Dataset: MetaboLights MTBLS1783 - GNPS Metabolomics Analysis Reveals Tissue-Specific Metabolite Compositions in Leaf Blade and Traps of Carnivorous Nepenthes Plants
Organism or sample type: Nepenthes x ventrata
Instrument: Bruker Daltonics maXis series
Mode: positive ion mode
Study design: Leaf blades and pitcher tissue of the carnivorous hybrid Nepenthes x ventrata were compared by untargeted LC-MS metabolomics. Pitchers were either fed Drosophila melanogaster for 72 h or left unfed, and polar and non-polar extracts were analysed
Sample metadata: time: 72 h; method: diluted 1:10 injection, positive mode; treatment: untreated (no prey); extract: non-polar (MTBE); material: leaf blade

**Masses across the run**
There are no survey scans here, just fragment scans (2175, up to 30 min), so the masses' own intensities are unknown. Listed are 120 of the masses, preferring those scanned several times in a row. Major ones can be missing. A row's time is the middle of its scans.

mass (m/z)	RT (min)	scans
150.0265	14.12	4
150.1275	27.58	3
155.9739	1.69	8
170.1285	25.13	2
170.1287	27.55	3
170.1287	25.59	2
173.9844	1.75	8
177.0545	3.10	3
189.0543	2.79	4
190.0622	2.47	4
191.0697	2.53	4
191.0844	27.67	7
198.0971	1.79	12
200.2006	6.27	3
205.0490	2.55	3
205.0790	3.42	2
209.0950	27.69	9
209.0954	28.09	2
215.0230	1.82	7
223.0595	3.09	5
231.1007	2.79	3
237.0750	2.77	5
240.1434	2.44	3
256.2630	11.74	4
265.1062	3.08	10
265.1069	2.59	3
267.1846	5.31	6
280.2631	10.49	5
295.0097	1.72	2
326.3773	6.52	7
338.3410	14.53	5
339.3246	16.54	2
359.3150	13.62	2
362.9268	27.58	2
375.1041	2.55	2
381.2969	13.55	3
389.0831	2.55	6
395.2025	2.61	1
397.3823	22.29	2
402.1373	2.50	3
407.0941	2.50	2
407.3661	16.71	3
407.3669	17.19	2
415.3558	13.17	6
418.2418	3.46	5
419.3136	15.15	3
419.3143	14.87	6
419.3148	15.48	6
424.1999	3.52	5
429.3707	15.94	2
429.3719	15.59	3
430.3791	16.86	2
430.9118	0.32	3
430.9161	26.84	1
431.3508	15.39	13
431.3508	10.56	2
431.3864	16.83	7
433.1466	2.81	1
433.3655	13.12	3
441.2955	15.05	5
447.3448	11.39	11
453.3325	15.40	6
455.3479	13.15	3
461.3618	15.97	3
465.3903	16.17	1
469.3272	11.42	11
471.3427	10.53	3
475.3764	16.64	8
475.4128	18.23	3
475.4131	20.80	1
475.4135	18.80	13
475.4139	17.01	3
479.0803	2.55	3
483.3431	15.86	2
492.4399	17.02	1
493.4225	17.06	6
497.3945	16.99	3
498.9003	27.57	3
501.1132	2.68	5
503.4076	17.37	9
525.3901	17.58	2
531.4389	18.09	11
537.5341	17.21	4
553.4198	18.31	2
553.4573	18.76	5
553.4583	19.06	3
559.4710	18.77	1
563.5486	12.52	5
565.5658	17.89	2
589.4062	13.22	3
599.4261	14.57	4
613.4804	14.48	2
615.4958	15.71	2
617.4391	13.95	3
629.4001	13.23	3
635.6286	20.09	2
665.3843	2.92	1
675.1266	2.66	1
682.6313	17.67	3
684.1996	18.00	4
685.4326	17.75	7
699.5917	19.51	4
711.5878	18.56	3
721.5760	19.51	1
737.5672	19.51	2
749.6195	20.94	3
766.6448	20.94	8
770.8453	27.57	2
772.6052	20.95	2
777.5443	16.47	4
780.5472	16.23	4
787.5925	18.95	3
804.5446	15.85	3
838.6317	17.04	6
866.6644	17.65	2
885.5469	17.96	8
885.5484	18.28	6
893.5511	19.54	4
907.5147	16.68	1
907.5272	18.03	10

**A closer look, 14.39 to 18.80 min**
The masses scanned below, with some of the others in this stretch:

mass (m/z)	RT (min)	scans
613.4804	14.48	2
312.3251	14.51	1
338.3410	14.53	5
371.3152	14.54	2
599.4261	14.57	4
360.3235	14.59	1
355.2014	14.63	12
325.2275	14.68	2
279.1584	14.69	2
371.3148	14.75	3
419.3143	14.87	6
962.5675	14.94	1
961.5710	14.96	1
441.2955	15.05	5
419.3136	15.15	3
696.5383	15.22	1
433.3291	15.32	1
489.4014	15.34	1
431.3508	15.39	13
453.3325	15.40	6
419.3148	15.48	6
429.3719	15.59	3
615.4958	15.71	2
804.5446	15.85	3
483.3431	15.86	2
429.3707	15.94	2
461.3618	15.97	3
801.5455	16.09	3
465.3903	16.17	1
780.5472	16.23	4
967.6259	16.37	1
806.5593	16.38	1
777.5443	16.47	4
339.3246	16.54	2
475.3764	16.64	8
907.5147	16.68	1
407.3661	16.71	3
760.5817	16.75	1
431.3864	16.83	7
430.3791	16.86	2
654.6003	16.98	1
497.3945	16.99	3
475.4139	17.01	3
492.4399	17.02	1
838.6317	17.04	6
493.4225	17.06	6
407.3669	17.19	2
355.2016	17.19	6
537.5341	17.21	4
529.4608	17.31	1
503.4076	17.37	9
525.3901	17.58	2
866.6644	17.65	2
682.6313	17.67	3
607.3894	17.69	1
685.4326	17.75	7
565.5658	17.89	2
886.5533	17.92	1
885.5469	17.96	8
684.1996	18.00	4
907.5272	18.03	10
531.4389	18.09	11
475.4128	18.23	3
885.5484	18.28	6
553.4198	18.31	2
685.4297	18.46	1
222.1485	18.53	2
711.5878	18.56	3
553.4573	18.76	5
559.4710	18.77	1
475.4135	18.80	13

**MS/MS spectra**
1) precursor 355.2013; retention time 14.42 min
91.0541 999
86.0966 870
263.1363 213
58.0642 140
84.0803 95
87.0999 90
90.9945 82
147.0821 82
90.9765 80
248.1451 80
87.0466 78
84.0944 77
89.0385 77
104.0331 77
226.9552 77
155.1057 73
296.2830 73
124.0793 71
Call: The ion is C21H27N2O3+.
Fragment ions:
58.0642 = C3H8N+
84.0803 = C5H10N+
86.0966 = C5H12N+
89.0385 = C7H5+
91.0541 = C7H7+
104.0331 = C3H6NO3+
155.1057 = C9H15O2+

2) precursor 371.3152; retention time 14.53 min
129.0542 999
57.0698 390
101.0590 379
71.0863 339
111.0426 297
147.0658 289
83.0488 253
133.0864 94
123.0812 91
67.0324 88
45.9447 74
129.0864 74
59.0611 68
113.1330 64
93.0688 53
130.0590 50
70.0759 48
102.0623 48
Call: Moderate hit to Di(2-ethylhexyl) adipate, CCC(CCCC)COC(=O)CCCCC(=O)OCC(CC)CCCC; C22H42O4 as [M+H]+. The formula is firmer than the structure.
Fragment ions:
57.0698 = C4H9+
71.0863 = C5H11+
83.0488 = C5H7O+
101.0590 = C5H9O2+
129.0542 = C6H9O3+
147.0658 = C6H11O4+

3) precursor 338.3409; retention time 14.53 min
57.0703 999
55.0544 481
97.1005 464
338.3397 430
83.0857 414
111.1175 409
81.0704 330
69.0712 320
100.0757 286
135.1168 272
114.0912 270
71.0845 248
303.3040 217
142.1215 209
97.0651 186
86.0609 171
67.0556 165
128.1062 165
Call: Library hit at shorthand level: FA 22:1 amide | C22H43NO | [M+H]+. (fatty acid amide).
Fragment ions:
55.0544 = C4H7+
57.0703 = C4H9+
71.0845 = C5H11+
81.0704 = C6H9+
83.0857 = C6H11+
86.0609 = C4H8NO+
97.0651 = C6H9O+
97.1005 = C7H13+
100.0757 = C5H10NO+
111.1175 = C8H15+
114.0912 = C6H12NO+
128.1062 = C7H14NO+
135.1168 = C10H15+
142.1215 = C8H16NO+
303.3040 = C22H39+ (loss of H2O + NH3)
338.3397 = precursor

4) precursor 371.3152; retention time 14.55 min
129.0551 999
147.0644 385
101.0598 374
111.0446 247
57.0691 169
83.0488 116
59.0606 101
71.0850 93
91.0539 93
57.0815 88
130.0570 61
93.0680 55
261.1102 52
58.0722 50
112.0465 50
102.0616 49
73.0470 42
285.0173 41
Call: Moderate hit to Di(2-ethylhexyl) adipate, C(CCC)C(CC)COC(=O)CCCCC(=O)OCC(CC)CCCC; C22H42O4 as [M+H]+. The formula is firmer than the structure.
Fragment ions:
57.0691 = C4H9+
71.0850 = C5H11+
83.0488 = C5H7O+
101.0598 = C5H9O2+
111.0446 = C6H7O2+
129.0551 = C6H9O3+
147.0644 = C6H11O4+

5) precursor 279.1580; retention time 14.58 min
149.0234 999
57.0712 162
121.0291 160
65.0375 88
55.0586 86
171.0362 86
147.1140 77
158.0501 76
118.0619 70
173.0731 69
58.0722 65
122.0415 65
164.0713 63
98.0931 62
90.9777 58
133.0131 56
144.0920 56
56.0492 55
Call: Likely formula C16H22O4 ([M+H]+, ion C16H23O4+).
Fragment ions:
121.0291 = C7H5O2+
149.0234 = C8H5O3+
Possible structures for C16H22O4 [M+H]+ (probability):
Butyl isobutyl phthalate, CCCCOC(=O)c1ccccc1C(=O)OCC(C)C: 0.16
Dibutyl phthalate, CCCCOC(=O)c1ccccc1C(=O)OCCCC: 0.12
Octyl hydrogen phthalate, CCCCCCCCOC(=O)c1ccccc1C(=O)O: 0.11
Diisobutyl phthalate, CC(C)COC(=O)c1ccccc1C(=O)OCC(C)C: 0.09
none of these: 0.52

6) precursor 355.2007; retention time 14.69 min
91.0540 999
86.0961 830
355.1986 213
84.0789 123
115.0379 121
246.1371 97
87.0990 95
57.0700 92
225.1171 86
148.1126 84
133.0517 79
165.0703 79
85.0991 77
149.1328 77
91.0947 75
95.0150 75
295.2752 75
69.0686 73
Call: The ion is C21H27N2O3+.
Fragment ions:
57.0700 = C4H9+
86.0961 = C5H12N+
91.0540 = C7H7+
115.0379 = C5H7O3+
148.1126 = C10H14N+
149.1328 = C11H17+
165.0703 = C13H9+
355.1986 = precursor

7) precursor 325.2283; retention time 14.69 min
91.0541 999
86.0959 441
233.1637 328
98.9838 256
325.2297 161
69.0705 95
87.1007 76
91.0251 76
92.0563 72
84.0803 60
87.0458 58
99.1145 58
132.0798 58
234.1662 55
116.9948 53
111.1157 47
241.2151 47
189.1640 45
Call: [M]+ of C21H29N2O. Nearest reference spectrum Denatonium, c1ccc(C)c(NC(=O)C[N+](CC)(CC)Cc2ccccc2)c1C; the fit is partial, so an isomer is as likely.
Fragment ions:
84.0803 = C5H10N+
86.0959 = C5H12N+
91.0541 = C7H7+
233.1637 = C14H21N2O+ (loss of C7H8)
325.2297 = precursor

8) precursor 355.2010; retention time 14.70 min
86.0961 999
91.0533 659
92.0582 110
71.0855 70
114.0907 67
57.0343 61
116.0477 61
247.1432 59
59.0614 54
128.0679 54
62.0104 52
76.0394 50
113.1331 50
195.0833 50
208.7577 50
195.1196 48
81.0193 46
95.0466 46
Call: The ion is C21H27N2O3+.
Fragment ions:
57.0343 = C3H5O+
71.0855 = C5H11+
76.0394 = C2H6NO2+
86.0961 = C5H12N+
91.0533 = C7H7+
113.1331 = C8H17+
114.0907 = C6H12NO+
247.1432 = C14H19N2O2+

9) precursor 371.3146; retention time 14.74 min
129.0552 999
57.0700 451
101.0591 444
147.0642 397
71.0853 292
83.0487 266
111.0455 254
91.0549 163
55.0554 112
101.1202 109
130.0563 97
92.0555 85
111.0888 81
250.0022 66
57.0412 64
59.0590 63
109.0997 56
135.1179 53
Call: C22H42O4, [M+H]+: Di(2-ethylhexyl) adipate or an isomer (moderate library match). CCCCC(CC)COC(=O)CCCCC(=O)OCC(CC)CCCC.
Fragment ions:
57.0700 = C4H9+
71.0853 = C5H11+
83.0487 = C5H7O+
101.0591 = C5H9O2+
129.0552 = C6H9O3+
147.0642 = C6H11O4+

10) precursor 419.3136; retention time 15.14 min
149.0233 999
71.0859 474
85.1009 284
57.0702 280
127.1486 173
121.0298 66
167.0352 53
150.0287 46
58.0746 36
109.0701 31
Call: C26H43O4+ fits the precursor's mass; [M+H]+ of C26H42O4. Structure not assigned.
Fragment ions:
57.0702 = C4H9+
71.0859 = C5H11+
85.1009 = C6H13+
127.1486 = C9H19+
149.0233 = C8H5O3+

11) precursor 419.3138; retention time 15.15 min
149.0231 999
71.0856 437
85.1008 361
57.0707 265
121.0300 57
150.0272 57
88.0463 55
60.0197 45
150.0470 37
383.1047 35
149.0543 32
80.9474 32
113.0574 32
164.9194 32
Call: Formula C26H42O4 ([M+H]+), rings plus double bonds: 6. No structure assigned.
Fragment ions:
57.0707 = C4H9+
71.0856 = C5H11+
85.1008 = C6H13+
149.0231 = C8H5O3+

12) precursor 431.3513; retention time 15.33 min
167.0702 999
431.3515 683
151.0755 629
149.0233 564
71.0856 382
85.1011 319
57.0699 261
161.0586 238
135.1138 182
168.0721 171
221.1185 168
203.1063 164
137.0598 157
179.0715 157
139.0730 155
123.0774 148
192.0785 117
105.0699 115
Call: Ion formula probably C28H47O3+.
Fragment ions:
57.0699 = C4H9+
71.0856 = C5H11+
85.1011 = C6H13+
105.0699 = C8H9+
137.0598 = C8H9O2+
149.0233 = C8H5O3+
151.0755 = C9H11O2+
161.0586 = C10H9O2+
167.0702 = C9H11O3+
192.0785 = C11H12O3+•
203.1063 = C13H15O2+
431.3515 = precursor

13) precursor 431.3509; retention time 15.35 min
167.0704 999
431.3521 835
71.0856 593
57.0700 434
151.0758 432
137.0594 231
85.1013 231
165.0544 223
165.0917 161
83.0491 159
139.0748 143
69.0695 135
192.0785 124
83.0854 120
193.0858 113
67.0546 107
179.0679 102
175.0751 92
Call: The ion is C28H47O3+.
Fragment ions:
57.0700 = C4H9+
67.0546 = C5H7+
69.0695 = C5H9+
71.0856 = C5H11+
83.0491 = C5H7O+
83.0854 = C6H11+
85.1013 = C6H13+
137.0594 = C8H9O2+
139.0748 = C8H11O2+
151.0758 = C9H11O2+
165.0544 = C9H9O3+
165.0917 = C10H13O2+
167.0704 = C9H11O3+
175.0751 = C11H11O2+
192.0785 = C11H12O3+•
193.0858 = C11H13O3+
431.3521 = precursor

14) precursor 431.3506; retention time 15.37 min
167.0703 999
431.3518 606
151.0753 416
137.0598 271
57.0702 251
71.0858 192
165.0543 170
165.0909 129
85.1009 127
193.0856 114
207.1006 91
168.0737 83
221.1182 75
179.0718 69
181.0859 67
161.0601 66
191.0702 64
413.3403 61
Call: The ion is C28H47O3+.
Fragment ions:
57.0702 = C4H9+
71.0858 = C5H11+
85.1009 = C6H13+
137.0598 = C8H9O2+
151.0753 = C9H11O2+
161.0601 = C10H9O2+
165.0543 = C9H9O3+
165.0909 = C10H13O2+
167.0703 = C9H11O3+
181.0859 = C10H13O3+
191.0702 = C11H11O3+
193.0856 = C11H13O3+
207.1006 = C12H15O3+
221.1182 = C13H17O3+
413.3403 = C28H45O2+ (loss of H2O)
431.3518 = precursor

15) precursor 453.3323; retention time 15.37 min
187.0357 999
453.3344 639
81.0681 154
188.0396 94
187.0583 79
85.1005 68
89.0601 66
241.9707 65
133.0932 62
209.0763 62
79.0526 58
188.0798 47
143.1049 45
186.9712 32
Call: The ion is C28H46NaO3+. This ion alone may not settle the call.
Fragment ions:
85.1005 = C6H13+
187.0357 = C9H8NaO3+
453.3344 = precursor

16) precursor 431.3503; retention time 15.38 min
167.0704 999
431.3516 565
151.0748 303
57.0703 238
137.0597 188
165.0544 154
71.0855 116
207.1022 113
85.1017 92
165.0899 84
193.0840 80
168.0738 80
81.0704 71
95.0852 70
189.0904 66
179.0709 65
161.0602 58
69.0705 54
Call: The ion is C28H47O3+.
Fragment ions:
57.0703 = C4H9+
69.0705 = C5H9+
71.0855 = C5H11+
81.0704 = C6H9+
85.1017 = C6H13+
95.0852 = C7H11+
137.0597 = C8H9O2+
151.0748 = C9H11O2+
161.0602 = C10H9O2+
165.0544 = C9H9O3+
165.0899 = C10H13O2+
167.0704 = C9H11O3+
179.0709 = C10H11O3+
189.0904 = C12H13O2+
207.1022 = C12H15O3+
431.3516 = precursor

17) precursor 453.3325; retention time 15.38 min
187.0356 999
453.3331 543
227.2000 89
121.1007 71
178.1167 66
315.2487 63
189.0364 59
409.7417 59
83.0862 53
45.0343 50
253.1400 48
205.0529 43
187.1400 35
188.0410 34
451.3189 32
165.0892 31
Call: The ion is C28H46NaO3+. This ion alone may not settle the call.
Fragment ions:
45.0343 = C2H5O+
83.0862 = C6H11+
121.1007 = C9H13+
187.0356 = C9H8NaO3+
227.2000 = C14H27O2+
453.3331 = precursor

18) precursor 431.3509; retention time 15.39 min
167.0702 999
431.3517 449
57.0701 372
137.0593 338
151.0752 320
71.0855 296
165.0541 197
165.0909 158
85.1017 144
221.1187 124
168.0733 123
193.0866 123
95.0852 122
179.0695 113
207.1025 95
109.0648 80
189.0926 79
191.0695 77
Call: The ion is C28H47O3+.
Fragment ions:
57.0701 = C4H9+
71.0855 = C5H11+
85.1017 = C6H13+
95.0852 = C7H11+
109.0648 = C7H9O+
137.0593 = C8H9O2+
151.0752 = C9H11O2+
165.0541 = C9H9O3+
165.0909 = C10H13O2+
167.0702 = C9H11O3+
179.0695 = C10H11O3+
191.0695 = C11H11O3+
193.0866 = C11H13O3+
207.1025 = C12H15O3+
431.3517 = precursor

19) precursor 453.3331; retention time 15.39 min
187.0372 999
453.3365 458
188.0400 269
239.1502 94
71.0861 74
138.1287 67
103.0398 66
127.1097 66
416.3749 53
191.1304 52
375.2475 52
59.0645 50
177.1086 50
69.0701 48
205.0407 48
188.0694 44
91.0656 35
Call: The ion is C28H46NaO3+. This ion alone may not settle the call.
Fragment ions:
69.0701 = C5H9+
71.0861 = C5H11+
103.0398 = C4H7O3+
187.0372 = C9H8NaO3+
453.3365 = precursor

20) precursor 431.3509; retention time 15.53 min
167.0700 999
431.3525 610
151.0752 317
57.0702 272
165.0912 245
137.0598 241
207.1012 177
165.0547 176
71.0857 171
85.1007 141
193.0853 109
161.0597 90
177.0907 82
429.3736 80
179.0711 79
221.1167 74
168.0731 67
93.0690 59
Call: Ion formula probably C28H47O3+.
Fragment ions:
57.0702 = C4H9+
71.0857 = C5H11+
85.1007 = C6H13+
93.0690 = C7H9+
137.0598 = C8H9O2+
151.0752 = C9H11O2+
161.0597 = C10H9O2+
165.0547 = C9H9O3+
165.0912 = C10H13O2+
167.0700 = C9H11O3+
177.0907 = C11H13O2+
179.0711 = C10H11O3+
193.0853 = C11H13O3+
207.1012 = C12H15O3+
221.1167 = C13H17O3+
431.3525 = precursor

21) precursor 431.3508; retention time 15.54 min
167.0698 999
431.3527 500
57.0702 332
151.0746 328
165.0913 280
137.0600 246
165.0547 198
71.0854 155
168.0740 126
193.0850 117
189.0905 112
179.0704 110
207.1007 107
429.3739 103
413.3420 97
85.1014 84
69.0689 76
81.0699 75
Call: Ion formula probably C28H47O3+.
Fragment ions:
57.0702 = C4H9+
69.0689 = C5H9+
71.0854 = C5H11+
81.0699 = C6H9+
85.1014 = C6H13+
137.0600 = C8H9O2+
151.0746 = C9H11O2+
165.0547 = C9H9O3+
165.0913 = C10H13O2+
167.0698 = C9H11O3+
179.0704 = C10H11O3+
189.0905 = C12H13O2+
193.0850 = C11H13O3+
207.1007 = C12H15O3+
413.3420 = C28H45O2+ (loss of H2O)
431.3527 = precursor

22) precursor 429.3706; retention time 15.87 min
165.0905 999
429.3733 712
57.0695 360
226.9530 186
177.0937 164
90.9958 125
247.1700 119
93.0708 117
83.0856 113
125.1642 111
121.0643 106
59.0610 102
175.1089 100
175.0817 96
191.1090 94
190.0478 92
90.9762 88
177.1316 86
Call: Ion formula probably C29H49O2+.
Fragment ions:
57.0695 = C4H9+
83.0856 = C6H11+
121.0643 = C8H9O+
165.0905 = C10H13O2+
247.1700 = C16H23O2+
429.3733 = precursor

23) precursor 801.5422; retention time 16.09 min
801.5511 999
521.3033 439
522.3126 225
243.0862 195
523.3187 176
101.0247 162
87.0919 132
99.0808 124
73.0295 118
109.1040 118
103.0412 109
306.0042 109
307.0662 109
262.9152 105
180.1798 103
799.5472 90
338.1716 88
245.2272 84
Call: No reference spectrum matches. No confident formula. Fragments with one fitting formula: 99.0808 C6H11O+, 87.0919 C4H11N2+.

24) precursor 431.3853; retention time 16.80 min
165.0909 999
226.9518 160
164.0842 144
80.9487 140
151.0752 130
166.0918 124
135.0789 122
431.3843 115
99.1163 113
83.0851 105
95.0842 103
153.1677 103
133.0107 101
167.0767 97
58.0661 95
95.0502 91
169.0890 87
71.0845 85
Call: Ion formula probably C29H51O2+.
Fragment ions:
71.0845 = C5H11+
83.0851 = C6H11+
99.1163 = C7H15+
151.0752 = C9H11O2+
165.0909 = C10H13O2+
431.3843 = precursor

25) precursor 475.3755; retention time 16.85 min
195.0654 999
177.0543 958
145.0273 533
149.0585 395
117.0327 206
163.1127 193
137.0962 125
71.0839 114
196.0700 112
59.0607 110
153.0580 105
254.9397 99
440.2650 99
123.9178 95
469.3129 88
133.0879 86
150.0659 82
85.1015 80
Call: Ion formula probably C30H51O4+.
Fragment ions:
85.1015 = C6H13+
117.0327 = C8H5O+
137.0962 = C9H13O+
145.0273 = C9H5O2+
177.0543 = C10H9O3+
195.0654 = C10H11O4+
Possible structures for C30H50O4 [M+H]+ (probability):
icosyl (E)-3-(4-hydroxy-3-methoxyphenyl)prop-2-enoate, CCCCCCCCCCCCCCCCCCCCOC(=O)C=Cc1ccc(O)c(OC)c1: 0.14
none of these: 0.86

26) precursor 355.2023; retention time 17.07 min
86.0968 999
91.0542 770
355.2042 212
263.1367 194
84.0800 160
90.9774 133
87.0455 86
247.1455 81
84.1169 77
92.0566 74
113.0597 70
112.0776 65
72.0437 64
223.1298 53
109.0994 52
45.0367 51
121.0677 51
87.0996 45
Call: Ion formula probably C21H27N2O3+. This scan alone may not settle the call.
Fragment ions:
72.0437 = C3H6NO+
84.0800 = C5H10N+
86.0968 = C5H12N+
91.0542 = C7H7+
113.0597 = C6H9O2+
355.2042 = precursor

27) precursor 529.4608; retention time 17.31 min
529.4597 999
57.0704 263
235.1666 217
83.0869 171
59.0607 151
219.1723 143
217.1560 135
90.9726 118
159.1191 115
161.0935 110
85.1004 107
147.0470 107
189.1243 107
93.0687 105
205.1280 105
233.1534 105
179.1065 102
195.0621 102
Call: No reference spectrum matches. No confident formula. Fragments with one fitting formula: 85.1004 C6H13+, 59.0607 C2H7N2+, 57.0704 C4H9+.

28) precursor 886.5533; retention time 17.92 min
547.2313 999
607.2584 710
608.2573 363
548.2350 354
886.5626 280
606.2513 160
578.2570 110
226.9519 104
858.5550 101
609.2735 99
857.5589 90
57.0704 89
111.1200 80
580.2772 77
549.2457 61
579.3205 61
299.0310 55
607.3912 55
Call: Ion formula probably C55H73N4O6+. The selected precursor is its M+1 isotope peak.

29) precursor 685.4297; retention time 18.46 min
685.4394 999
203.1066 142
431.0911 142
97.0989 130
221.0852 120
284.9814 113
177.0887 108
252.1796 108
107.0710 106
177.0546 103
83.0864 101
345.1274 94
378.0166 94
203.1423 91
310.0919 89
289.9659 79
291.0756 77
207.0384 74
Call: Ion formula probably C42H63NaO4P+. This ion alone may not settle the call.

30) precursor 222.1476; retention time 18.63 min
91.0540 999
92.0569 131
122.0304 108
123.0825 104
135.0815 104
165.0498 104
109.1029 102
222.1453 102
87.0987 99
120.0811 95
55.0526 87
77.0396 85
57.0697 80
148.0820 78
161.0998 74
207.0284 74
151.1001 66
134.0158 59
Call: Ion formula probably C13H20NO2+.
Fragment ions:
57.0697 = C4H9+
91.0540 = C7H7+
120.0811 = C8H10N+

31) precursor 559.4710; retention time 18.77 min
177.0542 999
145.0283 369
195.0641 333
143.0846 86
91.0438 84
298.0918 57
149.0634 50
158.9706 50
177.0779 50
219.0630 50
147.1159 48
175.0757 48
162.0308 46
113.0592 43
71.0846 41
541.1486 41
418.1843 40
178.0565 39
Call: The ion is C36H63O4+.
Fragment ions:
71.0846 = C5H11+
113.0592 = C6H9O2+
143.0846 = C11H11+
145.0283 = C9H5O2+
147.1159 = C11H15+
175.0757 = C11H11O2+
177.0542 = C10H9O3+
195.0641 = C10H11O4+

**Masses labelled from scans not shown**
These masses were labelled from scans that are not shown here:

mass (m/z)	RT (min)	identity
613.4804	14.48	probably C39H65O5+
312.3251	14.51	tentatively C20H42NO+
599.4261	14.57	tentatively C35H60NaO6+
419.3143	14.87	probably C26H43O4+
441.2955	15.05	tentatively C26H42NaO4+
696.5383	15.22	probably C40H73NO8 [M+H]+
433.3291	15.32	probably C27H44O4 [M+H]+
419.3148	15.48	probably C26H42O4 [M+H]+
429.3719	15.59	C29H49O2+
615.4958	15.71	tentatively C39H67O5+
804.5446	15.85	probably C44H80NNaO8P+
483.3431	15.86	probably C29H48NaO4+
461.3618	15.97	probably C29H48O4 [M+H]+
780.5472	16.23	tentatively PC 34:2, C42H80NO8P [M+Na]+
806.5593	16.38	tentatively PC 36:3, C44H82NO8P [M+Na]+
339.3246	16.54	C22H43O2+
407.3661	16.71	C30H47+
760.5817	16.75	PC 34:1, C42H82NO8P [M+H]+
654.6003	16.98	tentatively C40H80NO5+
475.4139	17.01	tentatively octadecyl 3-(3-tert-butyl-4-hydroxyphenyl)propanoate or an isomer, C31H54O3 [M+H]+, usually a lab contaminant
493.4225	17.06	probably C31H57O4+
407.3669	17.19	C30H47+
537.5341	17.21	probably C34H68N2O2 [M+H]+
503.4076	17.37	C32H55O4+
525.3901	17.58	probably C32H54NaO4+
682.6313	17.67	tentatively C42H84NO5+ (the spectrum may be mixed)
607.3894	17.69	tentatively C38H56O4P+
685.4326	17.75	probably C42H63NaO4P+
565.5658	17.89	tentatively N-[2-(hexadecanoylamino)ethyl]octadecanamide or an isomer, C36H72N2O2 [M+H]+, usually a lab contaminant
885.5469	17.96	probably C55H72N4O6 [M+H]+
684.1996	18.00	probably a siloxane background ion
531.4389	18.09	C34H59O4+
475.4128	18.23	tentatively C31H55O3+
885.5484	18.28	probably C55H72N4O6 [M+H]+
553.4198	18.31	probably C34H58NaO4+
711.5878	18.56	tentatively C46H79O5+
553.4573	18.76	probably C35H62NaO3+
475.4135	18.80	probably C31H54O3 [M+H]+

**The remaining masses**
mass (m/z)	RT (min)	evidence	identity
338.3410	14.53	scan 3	putatively FA 22:1 amide, C22H43NO [M+H]+, usually a lab contaminant
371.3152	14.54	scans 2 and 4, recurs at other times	tentatively Di(2-ethylhexyl) adipate or an isomer, C22H42O4 [M+H]+, usually a lab contaminant (perhaps background, or a peak's tail)
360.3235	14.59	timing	probably [M+Na]+ of the molecule that gives 338.3410 (putatively FA 22:1 amide), usually a lab contaminant
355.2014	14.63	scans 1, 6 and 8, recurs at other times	C21H27N2O3+ (perhaps background, or a peak's tail)
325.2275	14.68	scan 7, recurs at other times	tentatively Denatonium or an isomer, C21H29N2O [M]+, usually a lab contaminant (perhaps background, or a peak's tail)
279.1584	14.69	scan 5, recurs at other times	probably C16H22O4 [M+H]+ (perhaps background, or a peak's tail)
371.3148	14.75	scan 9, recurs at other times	tentatively Di(2-ethylhexyl) adipate or an isomer, C22H42O4 [M+H]+, usually a lab contaminant (perhaps background, or a peak's tail)
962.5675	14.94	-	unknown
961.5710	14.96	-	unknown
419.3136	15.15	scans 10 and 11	probably C26H42O4 [M+H]+
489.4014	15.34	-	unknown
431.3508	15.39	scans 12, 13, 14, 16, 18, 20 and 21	tentatively C28H47O3+
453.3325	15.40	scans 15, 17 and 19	probably C28H46NaO3+
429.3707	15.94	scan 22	tentatively C29H49O2+
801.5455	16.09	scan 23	unknown
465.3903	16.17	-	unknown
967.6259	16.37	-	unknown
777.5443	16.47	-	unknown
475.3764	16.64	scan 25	tentatively C30H51O4+
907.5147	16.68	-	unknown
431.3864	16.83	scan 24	tentatively C29H51O2+
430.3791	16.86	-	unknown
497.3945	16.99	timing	probably [M+Na]+ of the molecule that gives 475.4139 (C31H54O3), usually a lab contaminant
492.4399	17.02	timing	probably [M+NH4]+ of the molecule that gives 475.4139 (C31H54O3), usually a lab contaminant
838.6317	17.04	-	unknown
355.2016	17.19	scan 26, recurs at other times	tentatively C21H27N2O3+ (perhaps background, or a peak's tail)
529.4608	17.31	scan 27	unknown
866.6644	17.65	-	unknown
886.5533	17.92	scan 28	perhaps an isotope peak of C55H73N4O6+
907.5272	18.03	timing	probably [M+Na]+ of the molecule that gives 885.5469 (C55H72N4O6)
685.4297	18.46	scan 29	tentatively C42H63NaO4P+
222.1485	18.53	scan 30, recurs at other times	tentatively C13H20NO2+ (perhaps background, or a peak's tail)
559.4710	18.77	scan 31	C36H63O4+

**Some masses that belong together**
- At 14.53 min, 2 masses probably come from one molecule, putatively FA 22:1 amide (C22H43NO), usually a lab contaminant: 338.3410 [M+H]+ and 360.3235 [M+Na]+.
- At 17.01 min, 3 masses probably come from one molecule, tentatively octadecyl 3-(3-tert-butyl-4-hydroxyphenyl)propanoate or an isomer (C31H54O3), usually a lab contaminant: 475.4139 [M+H]+, 497.3945 [M+Na]+ and 492.4399 [M+NH4]+.
- At 17.96 min, 2 masses probably come from one molecule, C55H72N4O6: 885.5469 [M+H]+ and 907.5272 [M+Na]+.